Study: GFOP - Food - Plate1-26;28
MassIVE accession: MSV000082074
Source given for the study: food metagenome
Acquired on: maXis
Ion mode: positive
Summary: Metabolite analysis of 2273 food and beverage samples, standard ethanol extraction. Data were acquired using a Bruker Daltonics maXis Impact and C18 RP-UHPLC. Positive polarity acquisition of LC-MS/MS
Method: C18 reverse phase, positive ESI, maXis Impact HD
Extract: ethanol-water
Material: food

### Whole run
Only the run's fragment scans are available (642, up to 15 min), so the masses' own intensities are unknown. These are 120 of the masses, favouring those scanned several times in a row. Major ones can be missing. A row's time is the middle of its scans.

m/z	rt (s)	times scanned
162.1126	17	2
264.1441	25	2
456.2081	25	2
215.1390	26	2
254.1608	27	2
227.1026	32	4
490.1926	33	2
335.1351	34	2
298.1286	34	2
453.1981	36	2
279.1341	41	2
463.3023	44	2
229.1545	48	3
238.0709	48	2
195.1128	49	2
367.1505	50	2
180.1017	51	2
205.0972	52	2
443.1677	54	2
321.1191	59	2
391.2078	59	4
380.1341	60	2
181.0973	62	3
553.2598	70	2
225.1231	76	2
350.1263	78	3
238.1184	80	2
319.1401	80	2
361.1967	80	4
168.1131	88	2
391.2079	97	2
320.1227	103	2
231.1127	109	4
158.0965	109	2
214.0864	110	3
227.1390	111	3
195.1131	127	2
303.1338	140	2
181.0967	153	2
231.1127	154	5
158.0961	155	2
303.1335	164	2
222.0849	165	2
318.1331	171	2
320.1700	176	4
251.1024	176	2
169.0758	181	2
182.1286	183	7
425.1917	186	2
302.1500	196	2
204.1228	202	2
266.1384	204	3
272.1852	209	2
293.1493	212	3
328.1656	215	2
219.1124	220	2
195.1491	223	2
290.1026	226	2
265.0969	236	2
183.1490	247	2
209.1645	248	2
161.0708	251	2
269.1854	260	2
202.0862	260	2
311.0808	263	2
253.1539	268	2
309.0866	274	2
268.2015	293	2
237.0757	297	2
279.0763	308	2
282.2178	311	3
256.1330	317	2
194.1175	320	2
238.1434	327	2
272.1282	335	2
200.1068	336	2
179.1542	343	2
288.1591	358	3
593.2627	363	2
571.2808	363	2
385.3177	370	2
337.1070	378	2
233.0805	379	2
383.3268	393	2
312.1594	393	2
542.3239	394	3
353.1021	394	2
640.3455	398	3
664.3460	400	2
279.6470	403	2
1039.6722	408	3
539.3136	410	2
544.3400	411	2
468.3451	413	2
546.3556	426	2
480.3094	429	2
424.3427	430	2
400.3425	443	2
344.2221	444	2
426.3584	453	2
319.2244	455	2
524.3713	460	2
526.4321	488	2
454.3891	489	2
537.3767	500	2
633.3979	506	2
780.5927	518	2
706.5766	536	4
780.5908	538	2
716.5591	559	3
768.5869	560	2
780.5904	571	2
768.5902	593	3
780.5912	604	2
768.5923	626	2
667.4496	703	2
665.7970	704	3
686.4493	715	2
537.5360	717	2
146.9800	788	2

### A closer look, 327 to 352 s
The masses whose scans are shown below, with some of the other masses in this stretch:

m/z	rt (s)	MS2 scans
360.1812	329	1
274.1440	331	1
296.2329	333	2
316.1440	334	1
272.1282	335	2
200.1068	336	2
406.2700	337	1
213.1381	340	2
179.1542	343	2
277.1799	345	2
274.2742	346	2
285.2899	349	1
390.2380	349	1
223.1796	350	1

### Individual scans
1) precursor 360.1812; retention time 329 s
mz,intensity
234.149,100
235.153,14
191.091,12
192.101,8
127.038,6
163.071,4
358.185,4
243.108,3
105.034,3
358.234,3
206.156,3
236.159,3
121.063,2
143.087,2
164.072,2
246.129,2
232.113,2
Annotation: Best ion formula, uncertain: C20H26NO5+. The call may need more than this one scan.
Fragment ions: m/z 234.149 C14H20NO2+; m/z 192.101 C11H14NO2+; m/z 191.091 C8H15O5+; m/z 127.038 C6H7O3+

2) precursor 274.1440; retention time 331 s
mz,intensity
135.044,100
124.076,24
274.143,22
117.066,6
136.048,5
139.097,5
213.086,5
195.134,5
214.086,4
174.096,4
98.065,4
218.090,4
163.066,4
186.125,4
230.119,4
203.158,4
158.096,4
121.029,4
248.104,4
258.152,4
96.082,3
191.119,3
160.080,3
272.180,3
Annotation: Tentatively Piperamide-C5:1, O=C(C=CCCc1ccc2c(c1)OCO2)N1CCCC1 (C16H19NO3, [M+H]+).
Chance of each structure for C16H19NO3 [M+H]+: Piperamide-C5:1, O=C(C=CCCc1ccc2c(c1)OCO2)N1CCCC1, p=68%; something else, p=32%
Fragment ions: m/z 274.143 precursor; m/z 214.086 C13H12NO2+ loss of C3H8O; m/z 135.044 C8H7O2+; m/z 124.076 C7H10NO+

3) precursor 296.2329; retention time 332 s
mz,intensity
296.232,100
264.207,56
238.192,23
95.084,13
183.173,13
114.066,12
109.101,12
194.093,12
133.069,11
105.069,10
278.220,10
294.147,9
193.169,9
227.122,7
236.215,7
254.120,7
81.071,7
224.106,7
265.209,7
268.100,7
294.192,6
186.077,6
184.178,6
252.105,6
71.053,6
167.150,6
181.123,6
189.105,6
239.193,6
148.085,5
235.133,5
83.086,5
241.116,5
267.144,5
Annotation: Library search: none. Formula candidates: C16H30N3O2+ 0.55. Top candidate: [M+H]+ of C16H29N3O2. Under C16H30N3O2+: assigned product ions: 264.207 C15H26N3O+, 238.192 C13H24N3O+, 193.169 C12H21N2+, 181.123 C11H17O2+, 114.066 C4H8N3O+, 109.101 C8H13+, 105.069 C8H9+, 83.086 C6H11+, 81.071 C6H9+. Precursor loses CH4O to 264.207.

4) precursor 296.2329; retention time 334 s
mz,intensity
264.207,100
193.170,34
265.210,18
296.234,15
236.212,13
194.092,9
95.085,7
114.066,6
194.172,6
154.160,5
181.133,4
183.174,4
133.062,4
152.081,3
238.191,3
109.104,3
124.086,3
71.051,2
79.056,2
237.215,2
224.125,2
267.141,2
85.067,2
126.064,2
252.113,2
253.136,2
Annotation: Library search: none. Formula candidates: C16H30N3O2+ 0.32. Precursor loses CH4O to 264.207, C2H4O2 to 236.212. Small ions: 95.085 C7H11+.

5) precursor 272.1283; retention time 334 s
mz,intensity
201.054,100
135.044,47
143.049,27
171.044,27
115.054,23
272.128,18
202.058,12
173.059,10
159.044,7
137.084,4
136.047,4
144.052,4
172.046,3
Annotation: Neutral formula C16H17NO3 ([M+H]+); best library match Piperyline, SMILES O=C(C=CC=Cc1ccc2c(c1)OCO2)N1CCCC1.
Fragment ions: m/z 272.128 precursor; m/z 201.054 C12H9O3+ from *C(=O)C=CC=Cc1ccc2c(c1)OCO2; m/z 173.059 C11H9O2+ from *C=CC=Cc1ccc2c(c1)OCO2; m/z 171.044 C11H7O2+; m/z 159.044 C10H7O2+; m/z 143.049 C10H7O+; m/z 135.044 C8H7O2+; m/z 115.054 C9H7+

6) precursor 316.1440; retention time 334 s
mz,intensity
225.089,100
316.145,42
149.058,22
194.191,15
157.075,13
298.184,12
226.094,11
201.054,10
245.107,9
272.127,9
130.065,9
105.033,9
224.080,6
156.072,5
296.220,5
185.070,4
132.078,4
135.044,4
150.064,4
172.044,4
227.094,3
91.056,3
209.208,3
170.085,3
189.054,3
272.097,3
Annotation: Best ion formula, uncertain: C20H18N3O+.
Fragment ions: m/z 316.145 precursor; m/z 245.107 C17H13N2+ loss of C3H5NO; m/z 225.089 C13H11N3O+•; m/z 185.070 C11H9N2O+; m/z 157.075 C10H9N2+; m/z 149.058 C7H7N3O+•; m/z 130.065 C9H8N+; m/z 105.033 C7H5O+

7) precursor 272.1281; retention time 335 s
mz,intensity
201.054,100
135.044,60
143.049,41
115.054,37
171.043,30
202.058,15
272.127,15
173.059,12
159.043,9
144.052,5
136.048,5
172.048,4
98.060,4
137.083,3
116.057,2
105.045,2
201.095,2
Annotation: Piperyline, C16H17NO3, [M+H]+, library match (level 2). SMILES O=C(C=CC=Cc1ccc2c(c1)OCO2)N1CCCC1. Belongs to Benzodioxoles.
Fragment ions: m/z 272.127 precursor; m/z 201.054 C12H9O3+ from *C(=O)C=CC=Cc1ccc2c(c1)OCO2; m/z 171.043 C11H7O2+; m/z 143.049 C10H7O+; m/z 135.044 C8H7O2+; m/z 115.054 C9H7+; m/z 98.060 C5H8NO+ from *C(=O)N1CCCC1

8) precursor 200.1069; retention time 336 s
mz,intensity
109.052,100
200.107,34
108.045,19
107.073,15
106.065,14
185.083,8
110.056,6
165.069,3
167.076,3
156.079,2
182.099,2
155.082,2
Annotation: Likely formula C13H13NO ([M+H]+, ion C13H14NO+). This scan alone may not settle the call.
Fragment ions: m/z 200.107 precursor; m/z 109.052 C6H7NO+•; m/z 108.045 C6H6NO+ loss of C7H8; m/z 107.073 C7H9N+•; m/z 106.065 C7H8N+ loss of C6H6O

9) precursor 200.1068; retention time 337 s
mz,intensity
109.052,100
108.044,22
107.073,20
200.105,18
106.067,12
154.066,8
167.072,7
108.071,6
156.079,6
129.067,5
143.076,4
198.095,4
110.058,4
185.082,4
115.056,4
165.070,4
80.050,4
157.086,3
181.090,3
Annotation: Likely formula C13H13NO ([M+H]+, ion C13H14NO+). This scan alone may not settle the call.
Fragment ions: m/z 200.105 precursor; m/z 109.052 C6H7NO+•; m/z 108.044 C6H6NO+ loss of C7H8; m/z 107.073 C7H9N+•

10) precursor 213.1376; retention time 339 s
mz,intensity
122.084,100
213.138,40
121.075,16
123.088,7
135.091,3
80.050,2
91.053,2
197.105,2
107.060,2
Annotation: Likely formula C14H16N2 ([M+H]+, ion C14H17N2+).
Chance of each structure for C14H16N2 [M+H]+: 3,5-dimethyl-2-(2-phenylethyl)pyrazine, Cc1cnc(CCc2ccccc2)c(C)n1, p=9%; 2,5-dimethyl-3-(2-phenylethyl)pyrazine, Cc1cnc(C)c(CCc2ccccc2)n1 (in silico), p=3%; something else, p=88%
Fragment ions: m/z 213.138 precursor; m/z 122.084 C7H10N2+•; m/z 121.075 C7H9N2+ loss of C7H8

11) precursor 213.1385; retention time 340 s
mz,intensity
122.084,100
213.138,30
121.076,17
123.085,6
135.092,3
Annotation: Likely formula C14H16N2 ([M+H]+, ion C14H17N2+).
Chance of each structure for C14H16N2 [M+H]+: 3,5-dimethyl-2-(2-phenylethyl)pyrazine, Cc1cnc(CCc2ccccc2)c(C)n1, p=9%; 2,5-dimethyl-3-(2-phenylethyl)pyrazine, Cc1cnc(C)c(CCc2ccccc2)n1 (in silico), p=3%; something else, p=88%
Fragment ions: m/z 122.084 C7H10N2+•; m/z 121.076 C7H9N2+ loss of C7H8

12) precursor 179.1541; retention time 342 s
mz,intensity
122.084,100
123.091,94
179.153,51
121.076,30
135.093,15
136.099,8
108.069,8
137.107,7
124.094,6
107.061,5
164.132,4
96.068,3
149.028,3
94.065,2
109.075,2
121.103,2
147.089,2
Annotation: Likely formula C11H18N2 ([M+H]+, ion C11H19N2+). Class: Diazines.
Chance of each structure for C11H18N2 [M+H]+: Cc1cnc(C)c(CCC(C)C)n1, p=48%; 3,5-dimethyl-2-(3-methylbutyl)pyrazine, Cc1cnc(CCC(C)C)c(C)n1, p=12%; 5-Isopentyl-2,3-dimethylpyrazine, Cc1ncc(CCC(C)C)nc1C, p=4%; something else, p=36%
Fragment ions: m/z 179.153 precursor; m/z 137.107 C8H13N2+ loss of C3H6; m/z 123.091 C7H11N2+ loss of C4H8; m/z 122.084 C7H10N2+•; m/z 121.076 C7H9N2+ loss of C4H10; m/z 107.061 C6H7N2+ loss of C5H12

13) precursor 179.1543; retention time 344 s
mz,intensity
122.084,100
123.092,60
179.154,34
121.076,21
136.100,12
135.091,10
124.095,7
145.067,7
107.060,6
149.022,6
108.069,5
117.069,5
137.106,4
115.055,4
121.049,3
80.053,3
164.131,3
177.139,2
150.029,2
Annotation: Likely formula C11H18N2 ([M+H]+, ion C11H19N2+). Class: Diazines.
Chance of each structure for C11H18N2 [M+H]+: Cc1cnc(C)c(CCC(C)C)n1, p=48%; 3,5-dimethyl-2-(3-methylbutyl)pyrazine, Cc1cnc(CCC(C)C)c(C)n1, p=12%; 5-Isopentyl-2,3-dimethylpyrazine, Cc1ncc(CCC(C)C)nc1C, p=4%; something else, p=36%
Fragment ions: m/z 179.154 precursor; m/z 136.100 C8H12N2+•; m/z 135.091 C8H11N2+ loss of C3H8; m/z 123.092 C7H11N2+ loss of C4H8; m/z 122.084 C7H10N2+•; m/z 121.076 C7H9N2+ loss of C4H10; m/z 107.060 C6H7N2+ loss of C5H12

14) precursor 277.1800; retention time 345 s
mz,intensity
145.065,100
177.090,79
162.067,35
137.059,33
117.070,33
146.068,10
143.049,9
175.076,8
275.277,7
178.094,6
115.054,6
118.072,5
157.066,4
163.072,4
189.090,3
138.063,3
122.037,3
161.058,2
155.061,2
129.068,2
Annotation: C17H26O4, seen as [M+H-H2O]+. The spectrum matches 6-Gingerol, c1(O)ccc(CCC(=O)CC(O)CCCCC)cc1OC (MSI level 2). Belongs to Benzenoids / Phenols.
Fragment ions: m/z 189.090 C12H13O2+ loss of C5H12O; m/z 177.090 C11H13O2+; m/z 175.076 C11H11O2+; m/z 162.067 C10H10O2+•; m/z 145.065 C10H9O+; m/z 143.049 C10H7O+; m/z 137.059 C8H9O2+; m/z 117.070 C9H9+; m/z 115.054 C9H7+

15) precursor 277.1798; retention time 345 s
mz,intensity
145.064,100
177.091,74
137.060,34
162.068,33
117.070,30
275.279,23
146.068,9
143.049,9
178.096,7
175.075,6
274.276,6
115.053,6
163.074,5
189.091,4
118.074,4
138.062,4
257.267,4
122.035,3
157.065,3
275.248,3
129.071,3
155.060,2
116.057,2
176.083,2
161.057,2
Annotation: The ion is C17H25O3+. Class: Phenols.
Fragment ions: m/z 189.091 C12H13O2+ loss of C5H12O; m/z 177.091 C11H13O2+; m/z 175.075 C11H11O2+; m/z 162.068 C10H10O2+•; m/z 145.064 C10H9O+; m/z 143.049 C10H7O+; m/z 137.060 C8H9O2+; m/z 117.070 C9H9+

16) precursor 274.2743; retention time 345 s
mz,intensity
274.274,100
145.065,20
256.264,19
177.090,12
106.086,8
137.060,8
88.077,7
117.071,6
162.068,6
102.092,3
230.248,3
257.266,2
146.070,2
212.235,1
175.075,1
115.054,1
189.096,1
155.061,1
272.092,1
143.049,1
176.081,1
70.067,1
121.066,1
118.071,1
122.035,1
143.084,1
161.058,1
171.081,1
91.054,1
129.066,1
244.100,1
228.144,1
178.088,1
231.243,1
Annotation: The ion is C16H36NO2+.

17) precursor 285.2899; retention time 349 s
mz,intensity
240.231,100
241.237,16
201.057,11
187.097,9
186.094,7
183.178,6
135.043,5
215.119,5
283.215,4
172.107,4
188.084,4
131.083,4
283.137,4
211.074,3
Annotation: Best ion formula, uncertain: C17H37N2O+.

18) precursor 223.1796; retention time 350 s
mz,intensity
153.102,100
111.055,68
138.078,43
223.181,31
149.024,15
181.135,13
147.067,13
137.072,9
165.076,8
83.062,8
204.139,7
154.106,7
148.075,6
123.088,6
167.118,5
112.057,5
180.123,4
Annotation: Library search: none. Formula candidates: C13H23N2O+ 0.20. Small ions: 153.102 C8H13N2O+, 111.055 C5H7N2O+.

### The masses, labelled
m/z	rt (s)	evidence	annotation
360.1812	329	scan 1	tentatively C20H26NO5+
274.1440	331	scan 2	tentatively Piperamide-C5:1, C16H19NO3 [M+H]+
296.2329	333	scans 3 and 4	no label
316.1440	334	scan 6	tentatively C20H18N3O+
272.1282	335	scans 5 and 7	putatively Piperyline, C16H17NO3 [M+H]+
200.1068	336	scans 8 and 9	probably C13H13NO [M+H]+
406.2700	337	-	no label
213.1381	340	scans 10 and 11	probably C14H16N2 [M+H]+
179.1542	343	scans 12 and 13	probably C11H18N2 [M+H]+
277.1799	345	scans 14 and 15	putatively 6-Gingerol, C17H26O4 [M+H-H2O]+
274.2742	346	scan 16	probably C16H36NO2+
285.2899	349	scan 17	tentatively C17H37N2O+
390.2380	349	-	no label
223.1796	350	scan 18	no label